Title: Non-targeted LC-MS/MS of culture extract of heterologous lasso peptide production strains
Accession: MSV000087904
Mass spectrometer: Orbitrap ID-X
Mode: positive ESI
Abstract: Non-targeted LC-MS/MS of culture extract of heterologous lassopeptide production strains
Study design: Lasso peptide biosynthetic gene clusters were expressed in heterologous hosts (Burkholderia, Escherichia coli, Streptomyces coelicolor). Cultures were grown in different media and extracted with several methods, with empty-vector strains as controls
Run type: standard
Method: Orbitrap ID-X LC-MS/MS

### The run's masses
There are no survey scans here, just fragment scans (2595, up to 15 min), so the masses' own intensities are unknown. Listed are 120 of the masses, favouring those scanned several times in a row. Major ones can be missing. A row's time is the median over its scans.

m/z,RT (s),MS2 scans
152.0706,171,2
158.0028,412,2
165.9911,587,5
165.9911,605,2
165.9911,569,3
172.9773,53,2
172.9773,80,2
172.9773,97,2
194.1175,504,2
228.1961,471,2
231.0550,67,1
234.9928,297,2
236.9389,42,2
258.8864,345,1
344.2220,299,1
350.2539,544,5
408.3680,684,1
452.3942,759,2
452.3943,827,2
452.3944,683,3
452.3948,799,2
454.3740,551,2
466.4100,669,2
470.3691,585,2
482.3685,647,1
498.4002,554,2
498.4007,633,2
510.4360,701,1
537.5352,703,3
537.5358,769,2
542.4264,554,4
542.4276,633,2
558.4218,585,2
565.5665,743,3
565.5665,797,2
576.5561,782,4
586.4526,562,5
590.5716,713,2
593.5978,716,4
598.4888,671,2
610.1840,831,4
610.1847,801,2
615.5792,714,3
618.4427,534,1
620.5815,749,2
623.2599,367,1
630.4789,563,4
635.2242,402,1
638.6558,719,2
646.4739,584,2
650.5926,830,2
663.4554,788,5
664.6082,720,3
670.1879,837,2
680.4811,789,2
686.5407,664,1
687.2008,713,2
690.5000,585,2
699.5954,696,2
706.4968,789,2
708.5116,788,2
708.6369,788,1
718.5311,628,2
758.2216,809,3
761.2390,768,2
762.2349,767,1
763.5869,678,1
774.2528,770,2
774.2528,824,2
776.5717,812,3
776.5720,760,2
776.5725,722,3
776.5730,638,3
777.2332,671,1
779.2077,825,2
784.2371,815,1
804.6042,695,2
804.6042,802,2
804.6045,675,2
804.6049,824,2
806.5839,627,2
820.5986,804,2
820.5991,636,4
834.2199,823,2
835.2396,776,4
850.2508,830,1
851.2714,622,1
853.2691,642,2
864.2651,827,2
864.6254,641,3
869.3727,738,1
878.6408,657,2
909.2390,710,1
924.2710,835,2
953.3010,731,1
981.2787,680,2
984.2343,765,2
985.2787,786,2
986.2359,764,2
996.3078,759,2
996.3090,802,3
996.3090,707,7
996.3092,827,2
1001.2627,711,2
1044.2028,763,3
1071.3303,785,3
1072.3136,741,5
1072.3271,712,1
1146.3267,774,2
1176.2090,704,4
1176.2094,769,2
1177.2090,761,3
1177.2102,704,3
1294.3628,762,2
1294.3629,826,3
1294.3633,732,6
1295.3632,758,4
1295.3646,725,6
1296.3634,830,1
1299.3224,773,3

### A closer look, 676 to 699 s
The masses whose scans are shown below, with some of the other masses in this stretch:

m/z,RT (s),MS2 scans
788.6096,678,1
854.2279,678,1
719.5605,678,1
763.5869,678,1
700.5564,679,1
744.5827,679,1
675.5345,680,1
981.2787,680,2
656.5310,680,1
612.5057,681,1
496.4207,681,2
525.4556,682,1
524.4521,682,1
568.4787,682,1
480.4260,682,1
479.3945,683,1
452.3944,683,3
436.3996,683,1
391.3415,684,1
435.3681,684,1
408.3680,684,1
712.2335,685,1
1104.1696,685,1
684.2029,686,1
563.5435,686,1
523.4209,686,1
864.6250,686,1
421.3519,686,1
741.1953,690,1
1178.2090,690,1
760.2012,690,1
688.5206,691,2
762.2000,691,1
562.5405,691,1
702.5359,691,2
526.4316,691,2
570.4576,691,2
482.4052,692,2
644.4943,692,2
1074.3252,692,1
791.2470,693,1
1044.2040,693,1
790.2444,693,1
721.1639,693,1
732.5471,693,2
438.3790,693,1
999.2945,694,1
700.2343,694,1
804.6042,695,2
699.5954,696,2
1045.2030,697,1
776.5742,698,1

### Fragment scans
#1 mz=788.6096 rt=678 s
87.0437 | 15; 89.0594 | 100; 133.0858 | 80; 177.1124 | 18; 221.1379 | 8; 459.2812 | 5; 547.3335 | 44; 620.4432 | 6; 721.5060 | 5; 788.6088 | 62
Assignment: Tentatively CCCCCCCCCCCCCCCCOCCOCCOCCOCCOCCOCCOCCOCCOCCOCCOCCOCCO or a related isomer (C40H82O13, [M+NH4]+).
Peaks: 87.0437: C4H7O2+ | 89.0594: C4H9O2+ | 177.1124: C8H17O4+ | 221.1379: C10H21O5+ | 788.6088: C40H86NO13+ precursor
Chance of each structure for C40H82O13 [M+NH4]+: CCCCCCCCCCCCCCCCOCCOCCOCCOCCOCCOCCOCCOCCOCCOCCOCCOCCO: 0.40 | CCCCCCCCC(CCCCCC)COCCOCCOCCOCCOCCOCCOCCOCCOCCOCCOCCOCCO: 0.05 | CCCCCCCCCCCCC(CC)COCCOCCOCCOCCOCCOCCOCCOCCOCCOCCOCCOCCO: 0.03 | something else: 0.52

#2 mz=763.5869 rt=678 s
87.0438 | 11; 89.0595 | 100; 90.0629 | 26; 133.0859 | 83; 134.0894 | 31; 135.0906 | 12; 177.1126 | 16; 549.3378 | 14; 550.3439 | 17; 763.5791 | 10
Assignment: By mass alone: 89.0595 C4H9O2+, 87.0438 C4H7O2+. Often a marker: 89.0595 (polyethylene glycol unit); isomers are possible. Formula: undetermined. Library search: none.

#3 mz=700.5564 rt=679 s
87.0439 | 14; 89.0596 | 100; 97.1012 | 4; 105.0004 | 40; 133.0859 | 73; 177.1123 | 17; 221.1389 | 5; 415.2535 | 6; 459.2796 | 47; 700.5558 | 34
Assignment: Ion formula probably C36H78NO11+.
Peaks: 87.0439: C4H7O2+ | 89.0596: C4H9O2+ | 177.1123: C8H17O4+ | 415.2535: C18H39O10+ | 459.2796: C20H43O11+ | 700.5558: C36H78NO11+ precursor
Chance of each structure for C36H74O11 [M+NH4]+: CCCCCCCCCCCCCCCCOCCOCCOCCOCCOCCOCCOCCOCCOCCOCCO: 0.52 | something else: 0.48

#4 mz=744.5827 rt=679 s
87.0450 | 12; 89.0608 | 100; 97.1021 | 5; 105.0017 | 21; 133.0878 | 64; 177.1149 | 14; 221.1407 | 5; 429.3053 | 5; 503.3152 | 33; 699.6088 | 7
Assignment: Ion formula probably C38H82NO12+.

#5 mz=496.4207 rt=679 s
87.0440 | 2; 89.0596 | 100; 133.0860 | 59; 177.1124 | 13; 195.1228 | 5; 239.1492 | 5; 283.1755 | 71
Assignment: Ion C26H58NO7+, likely [M+NH4]+ of C26H54O7; structure open. Likely class: Organooxygen compounds.
Peaks: 195.1228: C8H19O5+ | 239.1492: C10H23O6+

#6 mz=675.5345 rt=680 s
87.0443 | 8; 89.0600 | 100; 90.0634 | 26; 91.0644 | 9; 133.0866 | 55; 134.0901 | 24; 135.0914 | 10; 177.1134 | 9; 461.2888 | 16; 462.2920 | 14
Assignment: By mass alone: 89.0600 C4H9O2+, 87.0443 C4H7O2+. Often a marker: 89.0600 (polyethylene glycol unit); isomers are possible. Formula: undetermined. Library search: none.

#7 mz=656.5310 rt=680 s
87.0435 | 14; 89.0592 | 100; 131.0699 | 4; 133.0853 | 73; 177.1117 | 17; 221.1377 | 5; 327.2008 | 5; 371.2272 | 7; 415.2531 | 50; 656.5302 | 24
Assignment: Ion C34H74NO10+, likely [M+NH4]+ of C34H70O10; structure open.
Peaks: 87.0435: C4H7O2+ | 327.2008: C14H31O8+ | 371.2272: C16H35O9+ | 415.2531: C18H39O10+ | 656.5302: C34H74NO10+ precursor
Chance of each structure for C34H70O10 [M+NH4]+: CCCCCCCCCCCCCCCCOCCOCCOCCOCCOCCOCCOCCOCCOCCO: 0.36 | something else: 0.64

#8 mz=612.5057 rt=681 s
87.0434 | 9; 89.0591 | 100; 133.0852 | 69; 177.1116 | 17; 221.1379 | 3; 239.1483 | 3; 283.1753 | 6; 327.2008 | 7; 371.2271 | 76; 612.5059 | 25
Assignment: Ion C32H70NO9+, likely [M+NH4]+ of C32H66O9; structure open.
Peaks: 87.0434: C4H7O2+ | 283.1753: C12H27O7+ | 327.2008: C14H31O8+ | 371.2271: C16H35O9+ | 612.5059: C32H70NO9+ precursor
Chance of each structure for C32H66O9 [M+NH4]+: CCCCCCCCCCCCCCCCOCCOCCOCCOCCOCCOCCOCCOCCO: 0.49 | CCCCCCCCCCCCCCC(C)OCCOCCOCCOCCOCCOCCOCCOCCO (in silico): 0.03 | something else: 0.48

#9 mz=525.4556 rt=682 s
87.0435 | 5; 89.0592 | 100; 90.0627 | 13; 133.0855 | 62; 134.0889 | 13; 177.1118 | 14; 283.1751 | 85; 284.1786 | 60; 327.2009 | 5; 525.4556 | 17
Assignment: Ion C28H62NO7+, likely [M+NH4]+ of C28H58O7; structure open. What was isolated is the M+1 isotope of that ion.

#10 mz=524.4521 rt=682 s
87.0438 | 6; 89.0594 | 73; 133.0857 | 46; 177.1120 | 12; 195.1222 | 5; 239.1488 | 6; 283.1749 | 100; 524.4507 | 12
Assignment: Ion C28H62NO7+, likely [M+NH4]+ of C28H58O7; structure open.
Peaks: 87.0438: C4H7O2+ | 195.1222: C8H19O5+ | 239.1488: C10H23O6+ | 283.1749: C12H27O7+ | 524.4507: C28H62NO7+ precursor
Chance of each structure for C28H58O7 [M+NH4]+: CCCCCCCCCCCCCCCCOCCOCCOCCOCCOCCOCCO: 0.45 | CCCCCCCCCCCCCCC(C)OCCOCCOCCOCCOCCOCCO (in silico): 0.04 | something else: 0.51

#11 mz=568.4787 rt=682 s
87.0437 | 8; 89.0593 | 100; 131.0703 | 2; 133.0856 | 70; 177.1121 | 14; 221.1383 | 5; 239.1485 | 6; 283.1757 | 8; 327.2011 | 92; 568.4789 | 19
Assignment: Ion C30H66NO8+, likely [M+NH4]+ of C30H62O8; structure open.
Peaks: 87.0437: C4H7O2+ | 239.1485: C10H23O6+ | 327.2011: C14H31O8+ | 568.4789: C30H66NO8+ precursor
Chance of each structure for C30H62O8 [M+NH4]+: CCCCCCCCCCCCCCCCOCCOCCOCCOCCOCCOCCOCCO: 0.43 | CCCCCCCCC(CCCCCC)COCCOCCOCCOCCOCCOCCOCCO: 0.04 | something else: 0.53

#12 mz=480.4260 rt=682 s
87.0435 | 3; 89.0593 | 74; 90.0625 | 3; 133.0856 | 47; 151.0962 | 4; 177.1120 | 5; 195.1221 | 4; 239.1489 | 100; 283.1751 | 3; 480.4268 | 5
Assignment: Tentatively 2-[2-[2-[2-(2-hexadecoxyethoxy)ethoxy]ethoxy]ethoxy]ethanol, CCCCCCCCCCCCCCCCOCCOCCOCCOCCOCCO or a related isomer (C26H54O6, [M+NH4]+). Likely class: Organooxygen compounds.
Peaks: 195.1221: C8H19O5+ | 239.1489: C10H23O6+ | 480.4268: C26H58NO6+ precursor

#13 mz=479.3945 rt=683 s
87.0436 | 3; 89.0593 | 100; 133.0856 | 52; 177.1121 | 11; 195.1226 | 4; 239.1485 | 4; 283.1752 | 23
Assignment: Ion C26H55O7+, likely [M+H]+ of C26H54O7; structure open. Likely class: Organooxygen compounds.
Peaks: 195.1226: C8H19O5+ | 239.1485: C10H23O6+ | 283.1752: C12H27O7+
Chance of each structure for C26H54O7 [M+H]+: 3,6,9,12,15,18-Hexaoxadotriacontan-1-ol, CCCCCCCCCCCCCCOCCOCCOCCOCCOCCOCCO: 0.29 | CCCCCCCCCCCCC(C)OCCOCCOCCOCCOCCOCCO (in silico): 0.05 | something else: 0.66

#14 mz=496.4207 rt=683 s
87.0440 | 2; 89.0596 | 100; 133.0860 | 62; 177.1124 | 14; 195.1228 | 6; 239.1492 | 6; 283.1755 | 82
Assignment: Ion C26H58NO7+, likely [M+NH4]+ of C26H54O7; structure open. Likely class: Organooxygen compounds.
Peaks: 195.1228: C8H19O5+ | 239.1492: C10H23O6+

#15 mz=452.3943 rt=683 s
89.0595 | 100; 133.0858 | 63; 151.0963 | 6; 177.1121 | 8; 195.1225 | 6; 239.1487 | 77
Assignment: Likely CCCCCCCCCCCCCCOCCOCCOCCOCCOCCO or a close isomer (C24H50O6, [M+NH4]+). Likely class: Organooxygen compounds.
Peaks: 151.0963: C6H15O4+ | 195.1225: C8H19O5+ | 239.1487: C10H23O6+

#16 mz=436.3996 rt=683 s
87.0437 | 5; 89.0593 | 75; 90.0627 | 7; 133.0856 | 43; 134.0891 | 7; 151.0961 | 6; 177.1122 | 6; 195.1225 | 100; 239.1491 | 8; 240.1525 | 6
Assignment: Tentatively 2-[2-[2-(2-hexadecoxyethoxy)ethoxy]ethoxy]ethanol, CCCCCCCCCCCCCCCCOCCOCCOCCOCCO or a related isomer (C24H50O5, [M+NH4]+). Likely class: Organooxygen compounds.
Peaks: 87.0437: C4H7O2+ | 151.0961: C6H15O4+ | 195.1225: C8H19O5+

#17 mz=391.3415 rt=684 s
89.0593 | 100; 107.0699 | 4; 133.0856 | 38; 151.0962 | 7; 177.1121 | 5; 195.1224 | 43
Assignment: Likely 2-[2-[2-(2-tetradecoxyethoxy)ethoxy]ethoxy]ethanol, CCCCCCCCCCCCCCOCCOCCOCCOCCO or a close isomer (C22H46O5, [M+H]+). Likely class: Organooxygen compounds.
Peaks: 107.0699: C4H11O3+ | 151.0962: C6H15O4+ | 195.1224: C8H19O5+

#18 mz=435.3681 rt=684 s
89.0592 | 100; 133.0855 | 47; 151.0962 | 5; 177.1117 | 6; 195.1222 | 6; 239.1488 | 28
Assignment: Comes out with scan 15, and the two masses fit one molecule, C24H50O6, as [M+NH4]+ there and [M+H]+ here. Tentatively CCCCCCCCCCCCCCOCCOCCOCCOCCOCCO or a related isomer (C24H50O6, [M+H]+). Likely class: Organooxygen compounds.
Peaks: 151.0962: C6H15O4+ | 195.1222: C8H19O5+ | 239.1488: C10H23O6+

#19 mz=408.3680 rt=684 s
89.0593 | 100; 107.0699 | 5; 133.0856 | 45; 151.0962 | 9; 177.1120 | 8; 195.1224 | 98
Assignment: Appears at about the same time as scan 17, and the two masses fit one molecule, C22H46O5, as [M+H]+ there and [M+NH4]+ here. Tentatively 2-[2-[2-(2-tetradecoxyethoxy)ethoxy]ethoxy]ethanol, CCCCCCCCCCCCCCOCCOCCOCCOCCO or a related isomer (C22H46O5, [M+NH4]+). Likely class: Organooxygen compounds.
Peaks: 107.0699: C4H11O3+ | 151.0962: C6H15O4+ | 195.1224: C8H19O5+

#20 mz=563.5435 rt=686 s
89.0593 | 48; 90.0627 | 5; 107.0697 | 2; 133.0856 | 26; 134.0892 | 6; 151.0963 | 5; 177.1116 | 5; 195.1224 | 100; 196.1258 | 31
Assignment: By mass alone: 89.0593 C4H9O2+. Often a marker: 89.0593 (polyethylene glycol unit); isomers are possible. Formula: undetermined. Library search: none.

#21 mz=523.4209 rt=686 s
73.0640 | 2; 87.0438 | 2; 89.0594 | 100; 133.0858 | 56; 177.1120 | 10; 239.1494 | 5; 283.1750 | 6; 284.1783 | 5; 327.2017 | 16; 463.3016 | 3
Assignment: Ion C28H59O8+, likely [M+H]+ of C28H58O8; structure open.
Peaks: 283.1750: C12H27O7+ | 327.2017: C14H31O8+
Chance of each structure for C28H58O8 [M+H]+: CCCCCCCCCCCCCCOCCOCCOCCOCCOCCOCCOCCO: 0.40 | CCCCCCCCCCCCC(C)OCCOCCOCCOCCOCCOCCOCCO (in silico): 0.04 | something else: 0.56

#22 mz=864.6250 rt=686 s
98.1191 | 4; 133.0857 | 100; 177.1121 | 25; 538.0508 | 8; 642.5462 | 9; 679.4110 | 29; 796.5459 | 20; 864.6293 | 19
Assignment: Ion C42H90NO16+, likely [M+NH4]+ of C42H86O16; structure open.
Peaks: 177.1121: C8H17O4+ | 679.4110: C30H63O16+ | 864.6293: C42H90NO16+ precursor
Chance of each structure for C42H86O16 [M+NH4]+: CCCCCCCCCCCCOCCOCCOCCOCCOCCOCCOCCOCCOCCOCCOCCOCCOCCOCCOCCO: 0.50 | something else: 0.50

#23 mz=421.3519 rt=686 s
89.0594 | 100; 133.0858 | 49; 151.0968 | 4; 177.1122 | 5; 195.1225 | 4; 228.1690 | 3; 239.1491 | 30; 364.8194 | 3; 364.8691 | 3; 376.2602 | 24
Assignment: Ion C23H49O6+, likely [M+H]+ of C23H48O6; structure open. Likely class: Organooxygen compounds.
Peaks: 151.0968: C6H15O4+ | 195.1225: C8H19O5+ | 239.1491: C10H23O6+
Chance of each structure for C23H48O6 [M+H]+: 2-[2-[2-[2-(2-tridecoxyethoxy)ethoxy]ethoxy]ethoxy]ethanol, CCCCCCCCCCCCCOCCOCCOCCOCCOCCO: 0.16 | CCCCCCCCCCCC(C)OCCOCCOCCOCCOCCO (in silico): 0.08 | something else: 0.76

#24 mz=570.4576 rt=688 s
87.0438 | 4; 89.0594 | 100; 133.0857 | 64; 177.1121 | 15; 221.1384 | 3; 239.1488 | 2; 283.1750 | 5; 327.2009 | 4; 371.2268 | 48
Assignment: Ion C29H64NO9+, likely [M+NH4]+ of C29H60O9; structure open. Likely class: Organooxygen compounds.
Peaks: 87.0438: C4H7O2+ | 89.0594: C4H9O2+ | 177.1121: C8H17O4+ | 283.1750: C12H27O7+ | 327.2009: C14H31O8+ | 371.2268: C16H35O9+
Chance of each structure for C29H60O9 [M+NH4]+: CCCCCCCCCCCC(C)OCCOCCOCCOCCOCCOCCOCCOCCO: 0.26 | CCCCCCCCCCCCCOCCOCCOCCOCCOCCOCCOCCOCCO: 0.14 | CCCCCCCCCCC(CC)OCCOCCOCCOCCOCCOCCOCCOCCO (in silico): 0.04 | CCCCCCC(CCCCCC)OCCOCCOCCOCCOCCOCCOCCOCCO (in silico): 0.03 | something else: 0.53

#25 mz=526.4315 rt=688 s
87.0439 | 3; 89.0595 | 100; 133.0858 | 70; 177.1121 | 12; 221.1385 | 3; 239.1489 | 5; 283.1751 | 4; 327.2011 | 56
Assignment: Ion C27H60NO8+, likely [M+NH4]+ of C27H56O8; structure open. Likely class: Organooxygen compounds.
Peaks: 239.1489: C10H23O6+ | 283.1751: C12H27O7+ | 327.2011: C14H31O8+
Chance of each structure for C27H56O8 [M+NH4]+: CCCCCCCCCCCCCOCCOCCOCCOCCOCCOCCOCCO: 0.19 | CCCCCCCCCCCC(C)OCCOCCOCCOCCOCCOCCOCCO (in silico): 0.10 | something else: 0.71

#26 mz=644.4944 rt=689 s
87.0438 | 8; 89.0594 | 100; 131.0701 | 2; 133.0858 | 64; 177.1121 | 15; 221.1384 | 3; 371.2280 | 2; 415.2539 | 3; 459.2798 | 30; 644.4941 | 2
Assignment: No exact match. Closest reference: Polidocanol, CCCCCCCCCCCCOCCOCCOCCOCCOCCOCCOCCOCCOCCO ([M+NH4]+ 600.4681), shifted by +44.0262 (+C2H4O). 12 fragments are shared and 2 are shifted. Likely C32H66O11, observed as [M+NH4]+. The scaffold is a hypothesis.
Peaks: 87.0438: C4H7O2+ | 89.0594: C4H9O2+ | 131.0701: C6H11O3+ | 177.1121: C8H17O4+ | 221.1384: C10H21O5+ | 415.2539: C18H39O10+ | 459.2798: C20H43O11+ | 644.4941: C32H70NO11+ precursor

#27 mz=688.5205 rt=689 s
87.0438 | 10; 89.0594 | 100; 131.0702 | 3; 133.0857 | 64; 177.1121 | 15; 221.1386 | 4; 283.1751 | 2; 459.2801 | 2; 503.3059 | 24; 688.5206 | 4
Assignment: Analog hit: Polidocanol | CCCCCCCCCCCCOCCOCCOCCOCCOCCOCCOCCOCCOCCO | [M+NH4]+ | delta +88.0524 | +C4H8O2. (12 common, 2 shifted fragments) Likely C34H70O12, observed as [M+NH4]+. The formula is firmer than the structure.
Peaks: 87.0438: C4H7O2+ | 89.0594: C4H9O2+ | 131.0702: C6H11O3+ | 177.1121: C8H17O4+ | 221.1386: C10H21O5+ | 283.1751: C12H27O7+ | 459.2801: C20H43O11+ | 503.3059: C22H47O12+ | 688.5206: C34H74NO12+ precursor

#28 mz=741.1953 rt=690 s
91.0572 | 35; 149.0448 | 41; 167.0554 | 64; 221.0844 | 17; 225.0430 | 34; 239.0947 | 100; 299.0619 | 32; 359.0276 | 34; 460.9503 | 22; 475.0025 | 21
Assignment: Reads as siloxane background ion.

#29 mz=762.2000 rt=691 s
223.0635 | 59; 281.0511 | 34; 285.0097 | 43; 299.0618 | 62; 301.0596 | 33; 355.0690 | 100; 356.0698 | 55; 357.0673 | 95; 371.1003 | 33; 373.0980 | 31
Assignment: Formula: undetermined. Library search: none.

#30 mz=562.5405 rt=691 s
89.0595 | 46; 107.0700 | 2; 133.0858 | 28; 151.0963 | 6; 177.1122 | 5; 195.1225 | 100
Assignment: By mass alone: 151.0963 C6H15O4+, 89.0595 C4H9O2+. Often a marker: 89.0595 (polyethylene glycol unit); isomers are possible. Formula: undetermined. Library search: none.

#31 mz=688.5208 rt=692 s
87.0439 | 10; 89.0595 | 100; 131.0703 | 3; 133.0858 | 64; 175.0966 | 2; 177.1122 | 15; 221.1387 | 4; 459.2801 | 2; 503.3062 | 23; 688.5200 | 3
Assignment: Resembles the [M+NH4]+ spectrum of Polidocanol (CCCCCCCCCCCCOCCOCCOCCOCCOCCOCCOCCOCCOCCO, m/z 600.4681); the precursor differs by +C4H8O2. (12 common, 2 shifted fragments) That gives C34H70O12 ([M+NH4]+). Treat the relationship as a lead only.
Peaks: 87.0439: C4H7O2+ | 89.0595: C4H9O2+ | 131.0703: C6H11O3+ | 175.0966: C8H15O4+ | 177.1122: C8H17O4+ | 221.1387: C10H21O5+ | 459.2801: C20H43O11+ | 503.3062: C22H47O12+ | 688.5200: C34H74NO12+ precursor

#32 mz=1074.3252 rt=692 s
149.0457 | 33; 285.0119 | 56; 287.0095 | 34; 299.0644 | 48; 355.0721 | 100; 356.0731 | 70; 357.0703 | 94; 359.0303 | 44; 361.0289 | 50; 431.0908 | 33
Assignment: By mass alone: 149.0457 C6H5N4O+. Formula: undetermined. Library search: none.

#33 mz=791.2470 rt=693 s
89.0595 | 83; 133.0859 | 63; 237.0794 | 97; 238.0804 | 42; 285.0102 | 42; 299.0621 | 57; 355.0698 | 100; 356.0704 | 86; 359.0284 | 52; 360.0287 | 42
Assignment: By mass alone: 89.0595 C4H9O2+. Often a marker: 89.0595 (polyethylene glycol unit); isomers are possible. Formula: undetermined. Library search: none.

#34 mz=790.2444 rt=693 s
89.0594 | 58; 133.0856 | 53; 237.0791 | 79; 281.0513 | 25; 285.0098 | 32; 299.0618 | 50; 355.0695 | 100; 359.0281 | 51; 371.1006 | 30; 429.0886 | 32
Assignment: By mass alone: 89.0594 C4H9O2+. Often a marker: 89.0594 (polyethylene glycol unit); isomers are possible. Formula: undetermined. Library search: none.

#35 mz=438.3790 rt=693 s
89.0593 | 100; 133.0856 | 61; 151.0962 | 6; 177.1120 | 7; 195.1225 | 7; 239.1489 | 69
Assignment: Ion C23H52NO6+, likely [M+NH4]+ of C23H48O6; structure open. Likely class: Organooxygen compounds.
Peaks: 151.0962: C6H15O4+ | 195.1225: C8H19O5+ | 239.1489: C10H23O6+
Chance of each structure for C23H48O6 [M+NH4]+: 2-[2-[2-[2-(2-tridecoxyethoxy)ethoxy]ethoxy]ethoxy]ethanol, CCCCCCCCCCCCCOCCOCCOCCOCCOCCO: 0.20 | CCCCCCCCCCCC(C)OCCOCCOCCOCCOCCO (in silico): 0.11 | something else: 0.69

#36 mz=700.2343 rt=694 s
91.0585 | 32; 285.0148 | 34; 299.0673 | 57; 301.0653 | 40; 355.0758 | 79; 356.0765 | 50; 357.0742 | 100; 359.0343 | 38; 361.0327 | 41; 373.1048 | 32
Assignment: Reads as siloxane background ion. This scan alone may not settle the call.

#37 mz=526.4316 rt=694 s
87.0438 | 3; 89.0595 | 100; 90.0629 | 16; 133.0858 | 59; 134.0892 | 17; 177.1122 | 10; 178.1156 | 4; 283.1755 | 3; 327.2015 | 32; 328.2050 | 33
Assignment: Ion C27H60NO8+, likely [M+NH4]+ of C27H56O8; structure open. Likely class: Organooxygen compounds.
Peaks: 327.2015: C14H31O8+
Chance of each structure for C27H56O8 [M+NH4]+: CCCCCCCCCCCCCOCCOCCOCCOCCOCCOCCOCCO: 0.18 | CCCCCCCCCCCC(C)OCCOCCOCCOCCOCCOCCOCCO (in silico): 0.06 | something else: 0.76

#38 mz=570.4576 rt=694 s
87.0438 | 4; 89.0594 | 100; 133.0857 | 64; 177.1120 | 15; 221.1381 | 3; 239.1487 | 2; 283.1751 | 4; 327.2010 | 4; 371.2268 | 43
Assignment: Ion C29H64NO9+, likely [M+NH4]+ of C29H60O9; structure open. Likely class: Organooxygen compounds.
Peaks: 87.0438: C4H7O2+ | 89.0594: C4H9O2+ | 177.1120: C8H17O4+ | 283.1751: C12H27O7+ | 327.2010: C14H31O8+ | 371.2268: C16H35O9+
Chance of each structure for C29H60O9 [M+NH4]+: CCCCCCCCCCCC(C)OCCOCCOCCOCCOCCOCCOCCOCCO: 0.26 | CCCCCCCCCCCCCOCCOCCOCCOCCOCCOCCOCCOCCO: 0.14 | CCCCCCCCCCC(CC)OCCOCCOCCOCCOCCOCCOCCOCCO (in silico): 0.04 | CCCCCCC(CCCCCC)OCCOCCOCCOCCOCCOCCOCCOCCO (in silico): 0.03 | something else: 0.53

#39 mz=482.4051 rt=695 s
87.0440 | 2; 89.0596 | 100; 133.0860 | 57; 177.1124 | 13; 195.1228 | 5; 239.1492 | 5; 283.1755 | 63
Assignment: Ion C25H56NO7+, likely [M+NH4]+ of C25H52O7; structure open. Likely class: Organooxygen compounds.
Peaks: 195.1228: C8H19O5+ | 239.1492: C10H23O6+
Chance of each structure for C25H52O7 [M+NH4]+: CCCCCCCCCCCCCOCCOCCOCCOCCOCCOCCO: 0.27 | CCCCCCCCCCCC(C)OCCOCCOCCOCCOCCOCCO (in silico): 0.08 | something else: 0.65

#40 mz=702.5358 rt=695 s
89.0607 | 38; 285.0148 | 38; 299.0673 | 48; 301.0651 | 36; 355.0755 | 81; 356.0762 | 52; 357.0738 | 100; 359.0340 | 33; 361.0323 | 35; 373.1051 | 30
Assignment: Ion formula probably C35H76NO12+. The call may need more than this one scan.

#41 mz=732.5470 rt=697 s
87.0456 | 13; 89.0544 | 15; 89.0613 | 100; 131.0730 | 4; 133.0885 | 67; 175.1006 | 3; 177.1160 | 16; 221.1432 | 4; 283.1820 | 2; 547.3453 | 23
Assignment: The ion is C36H78NO13+. This scan alone may not settle the call. Some main peaks are unassigned, so the spectrum may be mixed.

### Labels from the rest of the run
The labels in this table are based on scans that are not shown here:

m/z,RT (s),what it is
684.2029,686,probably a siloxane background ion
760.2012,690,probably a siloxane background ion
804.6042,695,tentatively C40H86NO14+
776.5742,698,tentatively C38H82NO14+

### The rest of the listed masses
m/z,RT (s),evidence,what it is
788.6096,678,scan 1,"tentatively CCCCCCCCCCCCCCCCOCCOCCOCCOCCOCCOCCOCCOCCOCCOCCOCCOCCO or an isomer, C40H82O13 [M+NH4]+, usually a lab contaminant"
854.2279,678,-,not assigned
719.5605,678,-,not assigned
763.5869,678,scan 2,not assigned
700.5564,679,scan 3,"tentatively C36H78NO11+, in a PEG-type series, so probably a contaminant"
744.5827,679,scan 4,"tentatively C38H82NO12+, in a PEG-type series, so probably a contaminant"
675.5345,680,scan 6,not assigned
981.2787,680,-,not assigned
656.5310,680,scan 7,"probably C34H70O10 [M+NH4]+, in a PEG-type series, so probably a contaminant"
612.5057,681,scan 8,"probably C32H66O9 [M+NH4]+, in a PEG-type series, so probably a contaminant"
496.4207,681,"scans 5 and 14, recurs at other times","probably C26H54O7 [M+NH4]+ (perhaps background, or a peak's tail)"
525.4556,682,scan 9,perhaps an isotope peak of C28H62NO7+
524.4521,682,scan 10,"probably C28H58O7 [M+NH4]+, in a PEG-type series, so probably a contaminant"
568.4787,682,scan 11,"probably C30H62O8 [M+NH4]+, in a PEG-type series, so probably a contaminant"
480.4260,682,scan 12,"tentatively 2-[2-[2-[2-(2-hexadecoxyethoxy)ethoxy]ethoxy]ethoxy]ethanol or an isomer, C26H54O6 [M+NH4]+, usually a lab contaminant"
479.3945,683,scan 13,probably C26H54O7 [M+H]+
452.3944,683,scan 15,"likely CCCCCCCCCCCCCCOCCOCCOCCOCCOCCO or an isomer, C24H50O6 [M+NH4]+, usually a lab contaminant"
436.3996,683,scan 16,"tentatively 2-[2-[2-(2-hexadecoxyethoxy)ethoxy]ethoxy]ethanol or an isomer, C24H50O5 [M+NH4]+, usually a lab contaminant"
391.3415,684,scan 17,"likely 2-[2-[2-(2-tetradecoxyethoxy)ethoxy]ethoxy]ethanol or an isomer, C22H46O5 [M+H]+, usually a lab contaminant"
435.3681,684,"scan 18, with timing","probably [M+H]+ of the molecule that gives 452.3944 (likely CCCCCCCCCCCCCCOCCOCCOCCOCCOCCO or an isomer), usually a lab contaminant"
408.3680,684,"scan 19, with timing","probably [M+NH4]+ of the molecule that gives 391.3415 (C22H46O5), usually a lab contaminant"
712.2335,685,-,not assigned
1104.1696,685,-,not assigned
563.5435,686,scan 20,not assigned
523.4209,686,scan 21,probably C28H58O8 [M+H]+
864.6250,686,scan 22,probably C42H86O16 [M+NH4]+
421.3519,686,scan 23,probably C23H48O6 [M+H]+
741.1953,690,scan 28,probably a siloxane background ion
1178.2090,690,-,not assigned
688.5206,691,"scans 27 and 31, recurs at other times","probably C34H70O12 [M+NH4]+ (perhaps background, or a peak's tail)"
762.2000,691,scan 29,not assigned
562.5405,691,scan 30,not assigned
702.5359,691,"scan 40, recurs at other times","tentatively C35H76NO12+ (perhaps background, or a peak's tail)"
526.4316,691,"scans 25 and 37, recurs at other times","probably C27H56O8 [M+NH4]+ (perhaps background, or a peak's tail)"
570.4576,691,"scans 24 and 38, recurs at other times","probably C29H60O9 [M+NH4]+ (perhaps background, or a peak's tail)"
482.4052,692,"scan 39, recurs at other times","probably C25H52O7 [M+NH4]+ (perhaps background, or a peak's tail)"
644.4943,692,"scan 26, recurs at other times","probably C32H66O11 [M+NH4]+ (perhaps background, or a peak's tail)"
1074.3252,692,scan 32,not assigned
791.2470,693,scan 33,not assigned
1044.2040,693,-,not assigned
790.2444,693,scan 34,not assigned
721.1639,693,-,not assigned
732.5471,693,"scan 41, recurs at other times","probably C36H78NO13+ (the spectrum may be mixed) (perhaps background, or a peak's tail)"
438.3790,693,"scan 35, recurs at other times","probably C23H48O6 [M+NH4]+ (perhaps background, or a peak's tail)"
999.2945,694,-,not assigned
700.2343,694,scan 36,probably a siloxane background ion
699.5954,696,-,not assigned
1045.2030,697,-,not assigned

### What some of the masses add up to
- At 683 s, 2 masses probably come from one molecule, likely CCCCCCCCCCCCCCOCCOCCOCCOCCOCCO or an isomer (C24H50O6), usually a lab contaminant: 452.3944 [M+NH4]+ and 435.3681 [M+H]+.
- At 684 s, 2 masses probably come from one molecule, likely 2-[2-[2-(2-tetradecoxyethoxy)ethoxy]ethoxy]ethanol or an isomer (C22H46O5), usually a lab contaminant: 391.3415 [M+H]+ and 408.3680 [M+NH4]+.